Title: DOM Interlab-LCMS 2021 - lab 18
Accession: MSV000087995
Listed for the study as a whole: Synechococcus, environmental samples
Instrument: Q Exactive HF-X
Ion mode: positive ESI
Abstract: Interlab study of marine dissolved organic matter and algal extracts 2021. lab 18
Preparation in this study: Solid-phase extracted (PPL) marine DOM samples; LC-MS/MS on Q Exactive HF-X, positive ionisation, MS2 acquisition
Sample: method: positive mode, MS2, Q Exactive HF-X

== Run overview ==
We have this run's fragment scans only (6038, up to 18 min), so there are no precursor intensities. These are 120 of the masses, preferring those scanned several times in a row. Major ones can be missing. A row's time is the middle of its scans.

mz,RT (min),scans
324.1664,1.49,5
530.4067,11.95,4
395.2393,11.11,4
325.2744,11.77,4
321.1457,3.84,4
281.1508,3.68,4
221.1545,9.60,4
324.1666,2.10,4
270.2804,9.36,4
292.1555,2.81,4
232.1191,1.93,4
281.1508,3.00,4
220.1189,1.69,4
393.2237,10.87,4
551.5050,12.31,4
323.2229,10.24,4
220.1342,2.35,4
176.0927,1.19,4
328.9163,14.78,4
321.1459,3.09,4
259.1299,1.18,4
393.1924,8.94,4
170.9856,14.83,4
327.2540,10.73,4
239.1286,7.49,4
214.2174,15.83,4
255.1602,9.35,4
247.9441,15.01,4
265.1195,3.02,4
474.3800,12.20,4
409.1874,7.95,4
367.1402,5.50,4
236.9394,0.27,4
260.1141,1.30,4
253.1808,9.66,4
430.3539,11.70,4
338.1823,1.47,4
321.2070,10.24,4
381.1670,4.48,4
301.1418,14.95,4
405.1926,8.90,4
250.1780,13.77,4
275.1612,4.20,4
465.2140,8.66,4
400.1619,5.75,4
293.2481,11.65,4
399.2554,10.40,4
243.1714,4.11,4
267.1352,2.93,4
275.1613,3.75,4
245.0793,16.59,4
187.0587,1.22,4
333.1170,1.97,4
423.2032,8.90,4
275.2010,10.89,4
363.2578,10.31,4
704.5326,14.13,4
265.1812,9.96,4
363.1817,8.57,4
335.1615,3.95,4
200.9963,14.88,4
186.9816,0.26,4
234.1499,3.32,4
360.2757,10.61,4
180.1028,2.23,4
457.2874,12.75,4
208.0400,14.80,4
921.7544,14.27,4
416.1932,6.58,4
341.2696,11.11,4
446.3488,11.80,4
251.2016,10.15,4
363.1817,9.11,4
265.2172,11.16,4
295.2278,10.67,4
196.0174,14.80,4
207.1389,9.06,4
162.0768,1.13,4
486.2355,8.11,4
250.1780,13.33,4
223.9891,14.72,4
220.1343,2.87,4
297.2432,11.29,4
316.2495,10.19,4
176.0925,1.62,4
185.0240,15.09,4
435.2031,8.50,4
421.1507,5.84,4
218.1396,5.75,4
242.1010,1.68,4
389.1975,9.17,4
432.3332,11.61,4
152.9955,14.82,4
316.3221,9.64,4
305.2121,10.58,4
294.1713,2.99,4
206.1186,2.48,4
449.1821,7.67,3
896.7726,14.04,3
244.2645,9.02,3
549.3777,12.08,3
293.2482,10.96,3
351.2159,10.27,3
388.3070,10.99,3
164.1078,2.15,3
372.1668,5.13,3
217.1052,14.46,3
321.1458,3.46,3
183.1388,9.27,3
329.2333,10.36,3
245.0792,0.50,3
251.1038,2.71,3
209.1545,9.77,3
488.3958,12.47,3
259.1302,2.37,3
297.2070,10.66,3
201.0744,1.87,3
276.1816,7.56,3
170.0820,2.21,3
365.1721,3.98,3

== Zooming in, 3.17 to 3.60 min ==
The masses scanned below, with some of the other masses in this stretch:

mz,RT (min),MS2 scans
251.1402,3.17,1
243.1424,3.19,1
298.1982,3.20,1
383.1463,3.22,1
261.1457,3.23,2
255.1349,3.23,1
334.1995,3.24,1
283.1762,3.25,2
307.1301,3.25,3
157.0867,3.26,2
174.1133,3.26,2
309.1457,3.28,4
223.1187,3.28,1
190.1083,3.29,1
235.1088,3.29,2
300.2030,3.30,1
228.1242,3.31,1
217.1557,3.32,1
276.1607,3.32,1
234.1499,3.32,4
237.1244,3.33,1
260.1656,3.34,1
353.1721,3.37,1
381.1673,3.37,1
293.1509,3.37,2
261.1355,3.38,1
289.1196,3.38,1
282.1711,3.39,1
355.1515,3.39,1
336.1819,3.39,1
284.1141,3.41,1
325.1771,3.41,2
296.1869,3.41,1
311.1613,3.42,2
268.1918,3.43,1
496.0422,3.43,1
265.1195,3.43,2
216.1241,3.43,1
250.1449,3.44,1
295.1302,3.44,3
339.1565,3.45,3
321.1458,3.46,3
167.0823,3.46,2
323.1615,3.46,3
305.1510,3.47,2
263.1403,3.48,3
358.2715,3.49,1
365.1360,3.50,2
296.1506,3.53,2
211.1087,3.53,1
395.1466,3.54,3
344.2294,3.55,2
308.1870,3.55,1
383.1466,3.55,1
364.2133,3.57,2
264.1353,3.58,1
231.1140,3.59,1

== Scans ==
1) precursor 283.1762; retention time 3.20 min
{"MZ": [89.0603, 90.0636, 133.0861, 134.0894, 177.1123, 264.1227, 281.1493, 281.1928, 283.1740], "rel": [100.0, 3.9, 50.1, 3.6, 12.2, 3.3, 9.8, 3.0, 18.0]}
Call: Level 2: Hexaethylene glycol | C12H26O7 | [M+H]+ | OCCOCCOCCOCCOCCOCCO. (Organooxygen compounds).
Peak formulas, by exact mass: 89.0603: C4H9O2+ | 133.0861: C6H13O3+ | 177.1123: C8H17O4+ | 283.1740: C12H27O7+ (precursor)

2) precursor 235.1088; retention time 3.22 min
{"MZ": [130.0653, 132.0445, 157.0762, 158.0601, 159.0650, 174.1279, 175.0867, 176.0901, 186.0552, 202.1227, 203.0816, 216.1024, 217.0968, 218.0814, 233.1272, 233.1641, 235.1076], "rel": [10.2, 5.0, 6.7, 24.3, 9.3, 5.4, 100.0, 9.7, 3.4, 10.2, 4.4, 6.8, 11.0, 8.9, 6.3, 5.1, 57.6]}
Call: Ion formula C12H15N2O3+; adduct and structure open. (p = 1.00).
Peak formulas, by exact mass: 130.0653: C9H8N+ | 132.0445: C8H6NO+ | 157.0762: C10H9N2+ (loss of C2H6O3) | 158.0601: C10H8NO+ (loss of C2H7NO2) | 175.0867: C10H11N2O+ (loss of C2H4O2) | 203.0816: C11H11N2O2+ (loss of CH4O) | 217.0968: C12H13N2O2+ (loss of H2O) | 218.0814: C12H12NO3+ (loss of NH3) | 235.1076: C12H15N2O3+ (precursor)

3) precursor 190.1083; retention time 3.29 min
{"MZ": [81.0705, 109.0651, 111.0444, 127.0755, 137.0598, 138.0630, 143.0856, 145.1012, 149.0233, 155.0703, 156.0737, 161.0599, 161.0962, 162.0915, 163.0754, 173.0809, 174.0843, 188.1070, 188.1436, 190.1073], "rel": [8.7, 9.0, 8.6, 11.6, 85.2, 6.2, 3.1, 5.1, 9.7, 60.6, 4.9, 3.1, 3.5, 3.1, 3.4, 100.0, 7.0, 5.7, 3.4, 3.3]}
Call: C8H16NO4+; most likely C8H12O4 as [M+NH4]+. No structure assigned. (p = 0.93).
Peak formulas, by exact mass: 81.0705: C6H9+ | 109.0651: C7H9O+ | 111.0444: C6H7O2+ | 127.0755: C7H11O2+ (loss of CH5NO2) | 137.0598: C8H9O2+ (loss of 2 H2O + NH3) | 155.0703: C8H11O3+ (loss of H2O + NH3) | 173.0809: C8H13O4+ (loss of NH3) | 190.1073: C8H16NO4+ (precursor)

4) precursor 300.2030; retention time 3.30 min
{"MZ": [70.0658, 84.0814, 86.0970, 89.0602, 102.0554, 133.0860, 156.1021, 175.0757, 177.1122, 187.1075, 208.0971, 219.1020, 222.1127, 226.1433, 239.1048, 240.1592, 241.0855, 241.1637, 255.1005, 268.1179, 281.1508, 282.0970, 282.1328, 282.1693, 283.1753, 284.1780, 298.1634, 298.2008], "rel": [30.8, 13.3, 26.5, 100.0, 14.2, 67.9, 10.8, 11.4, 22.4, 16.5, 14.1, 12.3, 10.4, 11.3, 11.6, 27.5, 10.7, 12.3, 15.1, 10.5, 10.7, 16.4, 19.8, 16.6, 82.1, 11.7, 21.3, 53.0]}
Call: Elutes with scan 1, and together they fit one molecule, C12H26O7, as [M+H]+ there and [M+NH4]+ here. That would make the ion C12H30NO7+.
Peak formulas, by exact mass: 70.0658: C4H8N+ | 84.0814: C5H10N+ | 86.0970: C5H12N+ | 89.0602: C4H9O2+ | 102.0554: C4H8NO2+ | 133.0860: C6H13O3+ | 156.1021: C8H14NO2+ | 283.1753: C12H27O7+ (loss of NH3)
Candidates for C12H26O7 [M+NH4]+, with the chance of each: Hexaethylene glycol, OCCOCCOCCOCCOCCOCCO, p=0.24 | COC(COCCOCCOCC(OC)OC)OC, p=0.04 | not listed, p=0.72

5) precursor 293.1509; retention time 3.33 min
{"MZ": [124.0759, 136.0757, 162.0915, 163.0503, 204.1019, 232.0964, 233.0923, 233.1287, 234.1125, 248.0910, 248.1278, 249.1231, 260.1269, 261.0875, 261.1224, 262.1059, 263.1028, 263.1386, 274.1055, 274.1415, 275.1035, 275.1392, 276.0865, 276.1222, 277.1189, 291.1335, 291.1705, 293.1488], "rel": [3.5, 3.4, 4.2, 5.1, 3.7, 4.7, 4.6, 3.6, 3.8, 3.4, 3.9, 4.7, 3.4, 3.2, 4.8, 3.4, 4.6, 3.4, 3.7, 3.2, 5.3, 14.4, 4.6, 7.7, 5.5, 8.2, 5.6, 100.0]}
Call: Tentative composition C15H21N2O4+. (p = 0.89).
Peak formulas, by exact mass: 124.0759: C7H10NO+ | 136.0757: C8H10NO+ | 162.0915: C10H12NO+ | 163.0503: C8H7N2O2+ | 204.1019: C12H14NO2+ (loss of C3H7NO2) | 232.0964: C13H14NO3+ (loss of C2H7NO) | 233.0923: C12H13N2O3+ (loss of C3H8O) | 233.1287: C13H17N2O2+ (loss of C2H4O2) | 234.1125: C13H16NO3+ (loss of C2H5NO) | 248.0910: C13H14NO4+ (loss of C2H7N) | 248.1278: C14H18NO3+ (loss of CH3NO) | 249.1231: C13H17N2O3+ (loss of C2H4O) | 261.1224: C14H17N2O3+ (loss of CH4O) | 263.1028: C13H15N2O4+ (loss of C2H6) | 263.1386: C14H19N2O3+ (loss of CH2O) | 275.1392: C15H19N2O3+ (loss of H2O) | 276.1222: C15H18NO4+ (loss of NH3) | 277.1189: C14H17N2O4+ (loss of CH4) | 293.1488: C15H21N2O4+ (precursor)

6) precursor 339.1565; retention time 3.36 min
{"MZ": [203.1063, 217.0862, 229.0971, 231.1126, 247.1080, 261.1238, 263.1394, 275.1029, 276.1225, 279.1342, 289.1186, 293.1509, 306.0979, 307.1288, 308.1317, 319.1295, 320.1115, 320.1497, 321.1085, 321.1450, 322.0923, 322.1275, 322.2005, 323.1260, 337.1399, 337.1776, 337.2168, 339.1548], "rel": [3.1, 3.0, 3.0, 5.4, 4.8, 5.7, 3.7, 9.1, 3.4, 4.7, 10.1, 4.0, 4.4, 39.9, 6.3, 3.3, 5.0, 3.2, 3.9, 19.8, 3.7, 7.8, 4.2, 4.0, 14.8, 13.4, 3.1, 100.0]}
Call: Ion formula C16H23N2O6+; adduct and structure open. This ion alone may not settle the call. (p = 0.93).
Peak formulas, by exact mass: 203.1063: C13H15O2+ | 217.0862: C13H13O3+ | 229.0971: C13H13N2O2+ | 231.1126: C13H15N2O2+ | 247.1080: C13H15N2O3+ (loss of C3H8O3) | 261.1238: C14H17N2O3+ (loss of C2H6O3) | 263.1394: C14H19N2O3+ (loss of C2H4O3) | 275.1029: C14H15N2O4+ | 276.1225: C15H18NO4+ (loss of CH5NO2) | 279.1342: C14H19N2O4+ (loss of C2H4O2) | 289.1186: C15H17N2O4+ | 293.1509: C15H21N2O4+ (loss of CH2O2) | 307.1288: C15H19N2O5+ (loss of CH4O) | 321.1450: C16H21N2O5+ (loss of H2O) | 322.1275: C16H20NO6+ (loss of NH3) | 323.1260: C15H19N2O6+ (loss of CH4) | 339.1548: C16H23N2O6+ (precursor)

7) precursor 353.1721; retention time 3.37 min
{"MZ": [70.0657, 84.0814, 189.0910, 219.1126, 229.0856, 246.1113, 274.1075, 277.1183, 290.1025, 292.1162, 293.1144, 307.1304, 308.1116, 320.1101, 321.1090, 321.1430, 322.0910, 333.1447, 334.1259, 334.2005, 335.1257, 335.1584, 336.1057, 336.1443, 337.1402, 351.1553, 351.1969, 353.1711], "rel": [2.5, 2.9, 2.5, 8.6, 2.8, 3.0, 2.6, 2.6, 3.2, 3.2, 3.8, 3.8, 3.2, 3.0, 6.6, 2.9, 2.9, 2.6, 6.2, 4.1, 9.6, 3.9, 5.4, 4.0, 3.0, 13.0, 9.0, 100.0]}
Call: Losses from the precursor: NH3 to 336.1443, C2H6O to 307.1304. Small ions: 84.0814 C5H10N+, 70.0657 C4H8N+. Often a marker: 84.0814 (lysine or pipecolate immonium), 70.0657 (proline immonium); isomers are possible. Formula: undetermined. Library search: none.

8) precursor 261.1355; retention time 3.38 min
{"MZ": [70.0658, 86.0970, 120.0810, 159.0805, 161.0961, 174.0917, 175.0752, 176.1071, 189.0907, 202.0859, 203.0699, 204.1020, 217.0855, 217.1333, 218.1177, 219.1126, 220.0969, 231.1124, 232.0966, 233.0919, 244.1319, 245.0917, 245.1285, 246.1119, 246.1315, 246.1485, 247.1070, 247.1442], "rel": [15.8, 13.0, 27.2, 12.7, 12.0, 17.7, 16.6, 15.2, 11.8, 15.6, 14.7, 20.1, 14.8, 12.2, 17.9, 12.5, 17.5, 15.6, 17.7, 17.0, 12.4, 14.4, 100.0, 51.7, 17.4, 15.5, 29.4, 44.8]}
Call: Small ions: 120.0810 C8H10N+, 86.0970 C5H12N+, 70.0658 C4H8N+. Often a marker: 120.0810 (phenylalanine immonium), 70.0658 (proline immonium); isomers are possible. Formula: undetermined. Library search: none.

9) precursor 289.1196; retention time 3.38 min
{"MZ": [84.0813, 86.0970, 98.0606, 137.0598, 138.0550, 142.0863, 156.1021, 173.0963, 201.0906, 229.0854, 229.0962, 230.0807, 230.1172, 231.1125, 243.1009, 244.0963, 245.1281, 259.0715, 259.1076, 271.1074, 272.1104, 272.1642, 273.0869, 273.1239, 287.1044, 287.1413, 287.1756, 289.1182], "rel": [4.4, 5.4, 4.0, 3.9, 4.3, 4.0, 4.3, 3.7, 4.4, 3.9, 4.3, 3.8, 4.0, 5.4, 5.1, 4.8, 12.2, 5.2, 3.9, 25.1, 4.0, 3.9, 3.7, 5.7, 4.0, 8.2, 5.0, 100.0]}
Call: C15H17N2O4+; most likely C15H16N2O4 as [M+H]+. No structure assigned. (p = 0.78).
Peak formulas, by exact mass: 84.0813: C5H10N+ | 86.0970: C5H12N+ | 98.0606: C5H8NO+ | 137.0598: C8H9O2+ | 138.0550: C7H8NO2+ | 142.0863: C7H12NO2+ | 173.0963: C12H13O+ | 201.0906: C13H13O2+ (loss of C2H4N2O2) | 229.0854: C14H13O3+ (loss of CH4N2O) | 230.0807: C13H12NO3+ (loss of C2H5NO) | 230.1172: C14H16NO2+ (loss of CHNO2) | 231.1125: C13H15N2O2+ (loss of C2H2O2) | 244.0963: C14H14NO3+ (loss of CH3NO) | 245.1281: C14H17N2O2+ (loss of CO2) | 259.0715: C13H11N2O4+ (loss of C2H6) | 259.1076: C14H15N2O3+ (loss of CH2O) | 271.1074: C15H15N2O3+ (loss of H2O) | 273.0869: C14H13N2O4+ (loss of CH4) | 289.1182: C15H17N2O4+ (precursor)

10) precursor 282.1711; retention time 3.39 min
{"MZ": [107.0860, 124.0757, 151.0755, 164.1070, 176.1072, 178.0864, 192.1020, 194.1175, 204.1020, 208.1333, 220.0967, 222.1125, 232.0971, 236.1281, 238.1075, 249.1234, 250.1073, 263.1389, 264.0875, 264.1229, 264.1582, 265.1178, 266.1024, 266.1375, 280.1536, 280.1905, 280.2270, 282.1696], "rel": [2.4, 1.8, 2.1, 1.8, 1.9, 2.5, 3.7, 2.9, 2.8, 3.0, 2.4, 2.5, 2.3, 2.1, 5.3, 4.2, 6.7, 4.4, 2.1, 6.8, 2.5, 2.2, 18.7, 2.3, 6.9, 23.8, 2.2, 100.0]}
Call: C15H24NO4+; most likely C15H23NO4 as [M+H]+. No structure assigned.

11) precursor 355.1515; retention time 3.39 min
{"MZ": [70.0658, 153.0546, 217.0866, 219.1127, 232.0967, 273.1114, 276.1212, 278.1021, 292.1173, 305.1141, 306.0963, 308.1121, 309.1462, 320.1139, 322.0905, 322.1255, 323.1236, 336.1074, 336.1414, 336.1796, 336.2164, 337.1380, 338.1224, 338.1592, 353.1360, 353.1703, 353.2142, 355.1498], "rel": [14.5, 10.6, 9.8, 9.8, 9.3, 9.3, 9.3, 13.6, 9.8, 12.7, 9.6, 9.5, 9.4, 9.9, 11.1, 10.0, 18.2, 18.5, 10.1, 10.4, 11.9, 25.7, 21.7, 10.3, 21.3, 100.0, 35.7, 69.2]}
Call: Tentative composition C16H23N2O7+. This ion alone may not settle the call.

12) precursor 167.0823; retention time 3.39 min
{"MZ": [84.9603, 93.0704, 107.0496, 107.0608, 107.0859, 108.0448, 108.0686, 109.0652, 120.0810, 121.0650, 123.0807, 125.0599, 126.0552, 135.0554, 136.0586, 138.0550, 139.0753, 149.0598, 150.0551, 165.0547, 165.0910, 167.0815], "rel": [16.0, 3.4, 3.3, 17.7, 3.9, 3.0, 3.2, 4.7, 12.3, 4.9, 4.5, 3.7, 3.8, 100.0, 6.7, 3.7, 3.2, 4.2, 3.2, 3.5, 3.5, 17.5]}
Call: C8H11N2O2+; most likely C8H10N2O2 as [M+H]+. No structure assigned. (p = 0.98).
Peak formulas, by exact mass: 107.0608: C6H7N2+ (loss of C2H4O2) | 109.0652: C7H9O+ (loss of CH2N2O) | 135.0554: C7H7N2O+ (loss of CH4O) | 167.0815: C8H11N2O2+ (precursor)

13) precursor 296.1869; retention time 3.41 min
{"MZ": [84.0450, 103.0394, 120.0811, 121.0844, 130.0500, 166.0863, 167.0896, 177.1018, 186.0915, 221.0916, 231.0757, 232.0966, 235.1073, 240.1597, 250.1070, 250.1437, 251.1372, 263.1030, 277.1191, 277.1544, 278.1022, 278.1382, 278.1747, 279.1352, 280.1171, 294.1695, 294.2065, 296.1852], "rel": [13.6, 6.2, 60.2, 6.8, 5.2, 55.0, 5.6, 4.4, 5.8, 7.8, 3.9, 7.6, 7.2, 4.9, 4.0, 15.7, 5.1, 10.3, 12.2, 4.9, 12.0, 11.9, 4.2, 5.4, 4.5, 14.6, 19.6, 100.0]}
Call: C16H26NO4+; most likely C16H25NO4 as [M+H]+. No structure assigned. (p = 0.82).
Peak formulas, by exact mass: 84.0450: C4H6NO+ | 103.0394: C4H7O3+ | 120.0811: C8H10N+ | 130.0500: C5H8NO3+ | 166.0863: C9H12NO2+ | 240.1597: C13H22NO3+ (loss of C3H4O) | 250.1437: C14H20NO3+ (loss of C2H6O) | 278.1747: C16H24NO3+ (loss of H2O) | 296.1852: C16H26NO4+ (precursor)

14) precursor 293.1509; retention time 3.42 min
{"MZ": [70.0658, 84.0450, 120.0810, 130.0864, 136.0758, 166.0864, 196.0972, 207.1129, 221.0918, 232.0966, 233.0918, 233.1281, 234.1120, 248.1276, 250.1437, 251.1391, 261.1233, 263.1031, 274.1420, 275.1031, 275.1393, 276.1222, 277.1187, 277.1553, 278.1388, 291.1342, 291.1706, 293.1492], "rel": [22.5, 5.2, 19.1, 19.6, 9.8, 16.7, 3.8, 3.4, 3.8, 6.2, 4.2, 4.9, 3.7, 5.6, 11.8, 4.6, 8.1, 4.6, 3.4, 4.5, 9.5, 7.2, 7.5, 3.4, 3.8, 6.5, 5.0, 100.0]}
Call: Ion formula C15H21N2O4+; adduct and structure open. (p = 0.96).
Peak formulas, by exact mass: 70.0658: C4H8N+ | 84.0450: C4H6NO+ | 120.0810: C8H10N+ | 130.0864: C6H12NO2+ | 136.0758: C8H10NO+ | 166.0864: C9H12NO2+ | 196.0972: C10H14NO3+ (loss of C5H7NO) | 207.1129: C11H15N2O2+ (loss of C4H6O2) | 221.0918: C11H13N2O3+ (loss of C4H8O) | 232.0966: C13H14NO3+ (loss of C2H7NO) | 233.0918: C12H13N2O3+ (loss of C3H8O) | 233.1281: C13H17N2O2+ (loss of C2H4O2) | 234.1120: C13H16NO3+ (loss of C2H5NO) | 248.1276: C14H18NO3+ (loss of CH3NO) | 250.1437: C14H20NO3+ (loss of HNCO) | 251.1391: C13H19N2O3+ (loss of C2H2O) | 261.1233: C14H17N2O3+ (loss of CH4O) | 263.1031: C13H15N2O4+ (loss of C2H6) | 275.1393: C15H19N2O3+ (loss of H2O) | 276.1222: C15H18NO4+ (loss of NH3) | 277.1187: C14H17N2O4+ (loss of CH4) | 293.1492: C15H21N2O4+ (precursor)

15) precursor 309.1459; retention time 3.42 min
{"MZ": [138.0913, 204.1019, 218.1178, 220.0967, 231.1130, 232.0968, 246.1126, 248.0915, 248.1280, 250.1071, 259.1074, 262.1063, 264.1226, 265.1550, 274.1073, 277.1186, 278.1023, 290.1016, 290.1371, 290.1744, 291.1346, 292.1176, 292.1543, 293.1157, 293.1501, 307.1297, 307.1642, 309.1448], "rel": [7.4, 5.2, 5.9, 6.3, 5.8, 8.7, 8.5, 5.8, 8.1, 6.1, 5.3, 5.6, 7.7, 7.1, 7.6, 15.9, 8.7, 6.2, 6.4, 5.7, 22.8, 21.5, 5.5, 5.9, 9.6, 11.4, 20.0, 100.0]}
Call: Ion formula C15H21N2O5+; adduct and structure open. (p = 0.98).
Peak formulas, by exact mass: 138.0913: C8H12NO+ | 204.1019: C12H14NO2+ | 218.1178: C13H16NO2+ (loss of C2H5NO3) | 220.0967: C12H14NO3+ (loss of C3H7NO2) | 231.1130: C13H15N2O2+ (loss of C2H6O3) | 232.0968: C13H14NO3+ (loss of C2H7NO2) | 246.1126: C14H16NO3+ (loss of CH5NO2) | 248.0915: C13H14NO4+ (loss of C2H7NO) | 248.1280: C14H18NO3+ (loss of CH3NO2) | 250.1071: C13H16NO4+ (loss of C2H5NO) | 259.1074: C14H15N2O3+ | 264.1226: C14H18NO4+ (loss of CH3NO) | 265.1550: C14H21N2O3+ (loss of CO2) | 274.1073: C15H16NO4+ (loss of H2O + NH3) | 277.1186: C14H17N2O4+ (loss of CH4O) | 278.1023: C14H16NO5+ (loss of CH5N) | 291.1346: C15H19N2O4+ (loss of H2O) | 292.1176: C15H18NO5+ (loss of NH3) | 309.1448: C15H21N2O5+ (precursor)

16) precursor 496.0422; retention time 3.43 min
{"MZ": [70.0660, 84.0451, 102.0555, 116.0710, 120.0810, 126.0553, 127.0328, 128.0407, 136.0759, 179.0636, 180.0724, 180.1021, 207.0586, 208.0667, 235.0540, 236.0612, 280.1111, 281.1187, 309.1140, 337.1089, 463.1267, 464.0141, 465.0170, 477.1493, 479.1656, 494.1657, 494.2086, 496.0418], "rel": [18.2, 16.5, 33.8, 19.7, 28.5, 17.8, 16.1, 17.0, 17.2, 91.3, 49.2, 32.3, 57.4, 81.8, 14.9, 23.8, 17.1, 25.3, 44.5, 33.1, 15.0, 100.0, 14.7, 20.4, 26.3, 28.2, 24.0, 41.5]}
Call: Losses from the precursor: CH4O to 464.0141. Small ions: 120.0810 C8H10N+, 116.0710 C5H10NO2+, 102.0555 C4H8NO2+, 84.0451 C4H6NO+, 70.0660 C4H8N+. Often a marker: 120.0810 (phenylalanine immonium), 84.0451 (glutamate or glutamine fragment), 70.0660 (proline immonium); isomers are possible. Formula: undetermined. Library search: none.

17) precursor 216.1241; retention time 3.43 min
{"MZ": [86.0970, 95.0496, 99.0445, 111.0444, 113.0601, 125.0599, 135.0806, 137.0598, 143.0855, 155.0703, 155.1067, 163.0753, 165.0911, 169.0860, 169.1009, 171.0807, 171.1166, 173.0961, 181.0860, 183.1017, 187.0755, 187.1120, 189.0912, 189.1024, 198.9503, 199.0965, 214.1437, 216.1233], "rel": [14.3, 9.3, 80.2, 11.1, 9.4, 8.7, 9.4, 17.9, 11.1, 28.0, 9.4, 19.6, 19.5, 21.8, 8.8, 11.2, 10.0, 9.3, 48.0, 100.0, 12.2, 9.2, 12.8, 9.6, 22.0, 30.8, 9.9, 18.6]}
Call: Ion formula C10H18NO4+; adduct and structure open. (p = 0.98).
Peak formulas, by exact mass: 86.0970: C5H12N+ | 95.0496: C6H7O+ | 99.0445: C5H7O2+ | 111.0444: C6H7O2+ | 113.0601: C6H9O2+ | 125.0599: C7H9O2+ (loss of C3H9NO2) | 135.0806: C9H11O+ | 137.0598: C8H9O2+ | 155.0703: C8H11O3+ (loss of C2H7NO) | 155.1067: C9H15O2+ (loss of CH3NO2) | 163.0753: C10H11O2+ (loss of 2 H2O + NH3) | 169.0860: C9H13O3+ (loss of CH5NO) | 181.0860: C10H13O3+ (loss of H2O + NH3) | 199.0965: C10H15O4+ (loss of NH3) | 216.1233: C10H18NO4+ (precursor)

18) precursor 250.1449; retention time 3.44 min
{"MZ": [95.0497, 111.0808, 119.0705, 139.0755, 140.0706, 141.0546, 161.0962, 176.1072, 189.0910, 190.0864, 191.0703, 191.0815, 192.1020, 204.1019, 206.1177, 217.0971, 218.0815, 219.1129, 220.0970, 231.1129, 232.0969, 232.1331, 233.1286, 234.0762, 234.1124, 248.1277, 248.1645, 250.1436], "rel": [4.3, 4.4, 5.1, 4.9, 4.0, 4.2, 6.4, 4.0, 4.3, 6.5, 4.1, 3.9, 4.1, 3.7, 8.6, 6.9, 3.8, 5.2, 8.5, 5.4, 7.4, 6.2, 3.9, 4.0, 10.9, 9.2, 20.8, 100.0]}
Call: Tentative composition C14H20NO3+. (p = 0.75).
Peak formulas, by exact mass: 95.0497: C6H7O+ | 111.0808: C7H11O+ | 119.0705: C5H11O3+ | 139.0755: C8H11O2+ | 140.0706: C7H10NO2+ | 141.0546: C7H9O3+ | 161.0962: C11H13O+ (loss of C3H7NO2) | 176.1072: C11H14NO+ (loss of C3H6O2) | 189.0910: C12H13O2+ (loss of C2H7NO) | 190.0864: C11H12NO2+ (loss of C3H8O) | 191.0703: C11H11O3+ (loss of C3H9N) | 192.1020: C11H14NO2+ (loss of C3H6O) | 204.1019: C12H14NO2+ (loss of C2H6O) | 206.1177: C12H16NO2+ (loss of C2H4O) | 220.0970: C12H14NO3+ (loss of C2H6) | 232.1331: C14H18NO2+ (loss of H2O) | 234.1124: C13H16NO3+ (loss of CH4) | 250.1436: C14H20NO3+ (precursor)

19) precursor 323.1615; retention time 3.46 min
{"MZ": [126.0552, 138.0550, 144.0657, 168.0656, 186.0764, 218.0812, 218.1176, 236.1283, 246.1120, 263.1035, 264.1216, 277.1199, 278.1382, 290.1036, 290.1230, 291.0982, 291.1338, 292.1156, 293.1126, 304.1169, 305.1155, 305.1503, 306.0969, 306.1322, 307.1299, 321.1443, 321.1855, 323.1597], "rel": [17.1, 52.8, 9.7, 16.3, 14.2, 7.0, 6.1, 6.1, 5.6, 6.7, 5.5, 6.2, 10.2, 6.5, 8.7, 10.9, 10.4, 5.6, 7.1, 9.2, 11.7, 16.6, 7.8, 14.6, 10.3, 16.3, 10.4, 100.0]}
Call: Ion formula C16H23N2O5+; adduct and structure open. (p = 0.96).
Peak formulas, by exact mass: 126.0552: C6H8NO2+ | 138.0550: C7H8NO2+ | 144.0657: C6H10NO3+ | 168.0656: C8H10NO3+ | 186.0764: C8H12NO4+ | 218.0812: C12H12NO3+ | 218.1176: C13H16NO2+ | 236.1283: C13H18NO3+ (loss of C3H5NO2) | 246.1120: C14H16NO3+ (loss of C2H7NO2) | 263.1035: C13H15N2O4+ (loss of C3H8O) | 277.1199: C14H17N2O4+ (loss of C2H6O) | 278.1382: C15H20NO4+ (loss of CH3NO) | 291.1338: C15H19N2O4+ (loss of CH4O) | 293.1126: C14H17N2O5+ (loss of C2H6) | 305.1503: C16H21N2O4+ (loss of H2O) | 307.1299: C15H19N2O5+ (loss of CH4) | 323.1597: C16H23N2O5+ (precursor)

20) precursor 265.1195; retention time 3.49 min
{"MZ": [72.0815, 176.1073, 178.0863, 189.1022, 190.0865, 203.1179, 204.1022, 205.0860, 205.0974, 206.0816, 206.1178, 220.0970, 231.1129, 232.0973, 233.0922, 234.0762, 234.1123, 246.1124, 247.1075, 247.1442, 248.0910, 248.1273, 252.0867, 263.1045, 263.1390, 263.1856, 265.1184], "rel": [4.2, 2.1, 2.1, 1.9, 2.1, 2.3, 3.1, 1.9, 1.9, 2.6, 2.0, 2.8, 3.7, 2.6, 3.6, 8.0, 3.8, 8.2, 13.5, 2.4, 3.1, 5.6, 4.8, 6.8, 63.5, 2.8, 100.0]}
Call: Tentative composition C13H17N2O4+.

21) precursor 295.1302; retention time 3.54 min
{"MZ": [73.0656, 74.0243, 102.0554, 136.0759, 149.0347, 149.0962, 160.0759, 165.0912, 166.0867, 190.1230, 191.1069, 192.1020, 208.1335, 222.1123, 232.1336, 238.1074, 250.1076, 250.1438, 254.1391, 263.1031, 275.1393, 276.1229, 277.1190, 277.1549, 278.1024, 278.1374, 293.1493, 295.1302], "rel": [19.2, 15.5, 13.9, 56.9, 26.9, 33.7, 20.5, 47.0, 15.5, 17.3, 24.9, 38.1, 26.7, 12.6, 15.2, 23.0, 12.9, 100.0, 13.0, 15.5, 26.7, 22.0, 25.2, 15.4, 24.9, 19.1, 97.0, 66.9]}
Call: C14H19N2O5+; most likely C14H18N2O5 as [M+H]+. No structure assigned. (p = 0.78).
Peak formulas, by exact mass: 73.0656: C4H9O+ | 74.0243: C2H4NO2+ | 102.0554: C4H8NO2+ | 136.0759: C8H10NO+ | 149.0347: C7H5N2O2+ | 149.0962: C10H13O+ | 160.0759: C10H10NO+ | 165.0912: C10H13O2+ | 166.0867: C9H12NO2+ | 190.1230: C12H16NO+ | 191.1069: C12H15O2+ | 192.1020: C11H14NO2+ | 208.1335: C12H18NO2+ (loss of C2HNO3) | 222.1123: C12H16NO3+ (loss of C2H3NO2) | 238.1074: C12H16NO4+ (loss of C2H3NO) | 250.1076: C13H16NO4+ (loss of CH3NO) | 263.1031: C13H15N2O4+ (loss of CH4O) | 277.1190: C14H17N2O4+ (loss of H2O) | 278.1024: C14H16NO5+ (loss of NH3) | 295.1302: C14H19N2O5+ (precursor)

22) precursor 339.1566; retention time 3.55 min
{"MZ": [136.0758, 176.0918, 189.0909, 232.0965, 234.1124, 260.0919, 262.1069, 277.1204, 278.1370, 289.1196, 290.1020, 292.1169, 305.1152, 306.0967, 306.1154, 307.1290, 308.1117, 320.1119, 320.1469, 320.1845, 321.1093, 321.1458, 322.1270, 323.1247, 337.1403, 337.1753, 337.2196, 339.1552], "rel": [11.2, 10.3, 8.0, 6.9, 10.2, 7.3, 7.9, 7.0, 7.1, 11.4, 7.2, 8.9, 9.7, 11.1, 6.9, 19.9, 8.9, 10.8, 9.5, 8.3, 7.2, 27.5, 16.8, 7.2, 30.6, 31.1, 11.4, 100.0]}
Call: C16H23N2O6+; most likely C16H19NO6 as [M+NH4]+. No structure assigned. (p = 0.83).
Peak formulas, by exact mass: 136.0758: C8H10NO+ | 176.0918: C7H14NO4+ | 189.0909: C12H13O2+ | 232.0965: C13H14NO3+ | 234.1124: C13H16NO3+ | 260.0919: C14H14NO4+ | 262.1069: C14H16NO4+ (loss of C2H7NO2) | 277.1204: C14H17N2O4+ (loss of C2H6O2) | 289.1196: C15H17N2O4+ | 290.1020: C15H16NO5+ | 292.1169: C15H18NO5+ (loss of CH5NO) | 305.1152: C15H17N2O5+ | 307.1290: C15H19N2O5+ (loss of CH4O) | 308.1117: C15H18NO6+ (loss of CH5N) | 321.1458: C16H21N2O5+ (loss of H2O) | 323.1247: C15H19N2O6+ (loss of CH4) | 339.1552: C16H23N2O6+ (precursor)

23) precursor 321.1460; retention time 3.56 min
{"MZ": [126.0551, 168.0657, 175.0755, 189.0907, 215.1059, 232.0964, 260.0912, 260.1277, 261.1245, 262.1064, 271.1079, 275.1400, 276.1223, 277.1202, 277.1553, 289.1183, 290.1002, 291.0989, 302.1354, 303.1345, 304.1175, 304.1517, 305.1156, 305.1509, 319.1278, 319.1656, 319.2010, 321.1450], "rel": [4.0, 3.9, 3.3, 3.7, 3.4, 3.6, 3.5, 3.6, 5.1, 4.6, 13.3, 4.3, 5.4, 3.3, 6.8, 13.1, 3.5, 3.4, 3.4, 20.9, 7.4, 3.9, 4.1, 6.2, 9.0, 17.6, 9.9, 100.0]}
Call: Ion formula C16H21N2O5+; adduct and structure open. (p = 0.93).
Peak formulas, by exact mass: 126.0551: C6H8NO2+ | 168.0657: C8H10NO3+ | 175.0755: C11H11O2+ | 189.0907: C12H13O2+ | 215.1059: C14H15O2+ | 232.0964: C13H14NO3+ (loss of C3H7NO2) | 260.0912: C14H14NO4+ (loss of C2H7NO) | 260.1277: C15H18NO3+ (loss of CH3NO2) | 261.1245: C14H17N2O3+ (loss of C2H4O2) | 262.1064: C14H16NO4+ (loss of C2H5NO) | 271.1079: C15H15N2O3+ | 275.1400: C15H19N2O3+ (loss of CH2O2) | 276.1223: C15H18NO4+ (loss of CH3NO) | 277.1202: C14H17N2O4+ (loss of C2H4O) | 277.1553: C15H21N2O3+ (loss of CO2) | 289.1183: C15H17N2O4+ (loss of CH4O) | 291.0989: C14H15N2O5+ (loss of C2H6) | 303.1345: C16H19N2O4+ (loss of H2O) | 304.1175: C16H18NO5+ (loss of NH3) | 305.1156: C15H17N2O5+ (loss of CH4) | 321.1450: C16H21N2O5+ (precursor)

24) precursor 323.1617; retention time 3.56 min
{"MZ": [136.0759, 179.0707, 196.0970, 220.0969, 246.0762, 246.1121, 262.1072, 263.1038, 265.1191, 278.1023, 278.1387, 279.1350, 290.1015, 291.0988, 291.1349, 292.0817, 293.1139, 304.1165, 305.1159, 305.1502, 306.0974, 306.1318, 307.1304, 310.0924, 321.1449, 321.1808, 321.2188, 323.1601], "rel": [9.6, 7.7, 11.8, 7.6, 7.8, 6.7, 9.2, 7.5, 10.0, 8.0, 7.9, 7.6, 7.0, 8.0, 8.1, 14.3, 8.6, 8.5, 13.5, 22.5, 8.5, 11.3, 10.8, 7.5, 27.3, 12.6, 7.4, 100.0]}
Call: C16H23N2O5+; most likely C16H19NO5 as [M+NH4]+. No structure assigned. This scan alone may not settle the call. (p = 0.76).
Peak formulas, by exact mass: 136.0759: C8H10NO+ | 179.0707: C10H11O3+ | 196.0970: C10H14NO3+ | 220.0969: C12H14NO3+ | 246.0762: C13H12NO4+ | 246.1121: C14H16NO3+ (loss of C2H7NO2) | 262.1072: C14H16NO4+ (loss of C2H7NO) | 263.1038: C13H15N2O4+ (loss of C3H8O) | 265.1191: C13H17N2O4+ (loss of C3H6O) | 278.1023: C14H16NO5+ (loss of C2H7N) | 278.1387: C15H20NO4+ (loss of CH3NO) | 279.1350: C14H19N2O4+ (loss of C2H4O) | 291.1349: C15H19N2O4+ (loss of CH4O) | 293.1139: C14H17N2O5+ (loss of C2H6) | 305.1502: C16H21N2O4+ (loss of H2O) | 307.1304: C15H19N2O5+ (loss of CH4) | 323.1601: C16H23N2O5+ (precursor)

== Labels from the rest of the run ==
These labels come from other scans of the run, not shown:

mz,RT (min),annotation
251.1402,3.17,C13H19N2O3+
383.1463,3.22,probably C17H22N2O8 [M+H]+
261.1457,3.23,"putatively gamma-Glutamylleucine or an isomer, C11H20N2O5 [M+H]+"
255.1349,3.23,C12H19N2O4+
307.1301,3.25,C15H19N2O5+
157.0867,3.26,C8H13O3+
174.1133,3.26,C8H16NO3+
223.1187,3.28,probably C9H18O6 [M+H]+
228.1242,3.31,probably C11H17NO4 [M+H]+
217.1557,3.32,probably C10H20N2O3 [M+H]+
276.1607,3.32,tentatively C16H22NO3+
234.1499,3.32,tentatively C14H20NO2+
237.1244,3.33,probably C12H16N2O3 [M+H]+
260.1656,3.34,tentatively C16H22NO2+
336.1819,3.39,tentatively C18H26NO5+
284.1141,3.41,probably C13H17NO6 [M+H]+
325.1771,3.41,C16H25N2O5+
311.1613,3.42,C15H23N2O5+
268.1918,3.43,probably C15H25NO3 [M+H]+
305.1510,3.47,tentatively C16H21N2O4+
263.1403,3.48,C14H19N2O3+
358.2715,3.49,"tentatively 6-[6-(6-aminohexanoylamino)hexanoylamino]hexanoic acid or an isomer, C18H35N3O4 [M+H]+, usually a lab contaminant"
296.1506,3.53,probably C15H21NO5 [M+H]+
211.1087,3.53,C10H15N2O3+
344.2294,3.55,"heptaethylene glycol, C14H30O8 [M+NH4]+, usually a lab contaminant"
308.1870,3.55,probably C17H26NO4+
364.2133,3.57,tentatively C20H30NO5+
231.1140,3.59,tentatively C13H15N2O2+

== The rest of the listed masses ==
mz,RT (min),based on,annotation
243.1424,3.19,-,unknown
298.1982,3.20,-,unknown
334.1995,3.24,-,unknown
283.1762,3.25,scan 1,"putatively Hexaethylene glycol, C12H26O7 [M+H]+, usually a lab contaminant"
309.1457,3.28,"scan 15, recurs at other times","C15H21N2O5+ (perhaps background, or a peak's tail)"
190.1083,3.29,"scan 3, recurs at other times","probably C8H12O4 [M+NH4]+ (perhaps background, or a peak's tail)"
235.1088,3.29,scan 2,C12H15N2O3+
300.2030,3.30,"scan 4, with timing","probably [M+NH4]+ of the molecule that gives 283.1762 (putatively Hexaethylene glycol), usually a lab contaminant"
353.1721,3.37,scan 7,unknown
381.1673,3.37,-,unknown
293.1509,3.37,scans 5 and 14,tentatively C15H21N2O4+
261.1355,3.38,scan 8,unknown
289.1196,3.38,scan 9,probably C15H16N2O4 [M+H]+
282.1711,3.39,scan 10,probably C15H23NO4 [M+H]+
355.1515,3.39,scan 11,tentatively C16H23N2O7+
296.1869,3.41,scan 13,probably C16H25NO4 [M+H]+
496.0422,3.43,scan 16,unknown
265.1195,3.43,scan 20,tentatively C13H17N2O4+
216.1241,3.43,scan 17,C10H18NO4+
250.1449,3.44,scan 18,tentatively C14H20NO3+
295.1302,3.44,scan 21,probably C14H18N2O5 [M+H]+
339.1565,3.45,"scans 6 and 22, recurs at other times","probably C16H19NO6 [M+NH4]+ (perhaps background, or a peak's tail)"
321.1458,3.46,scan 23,C16H21N2O5+
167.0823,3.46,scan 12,probably C8H10N2O2 [M+H]+
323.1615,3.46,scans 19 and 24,probably C16H19NO5 [M+NH4]+
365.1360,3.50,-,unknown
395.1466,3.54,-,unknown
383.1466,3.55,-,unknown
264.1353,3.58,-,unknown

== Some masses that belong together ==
- At 3.25 min, 2 masses probably come from one molecule, putatively Hexaethylene glycol (C12H26O7), usually a lab contaminant: 283.1762 [M+H]+ and 300.2030 [M+NH4]+.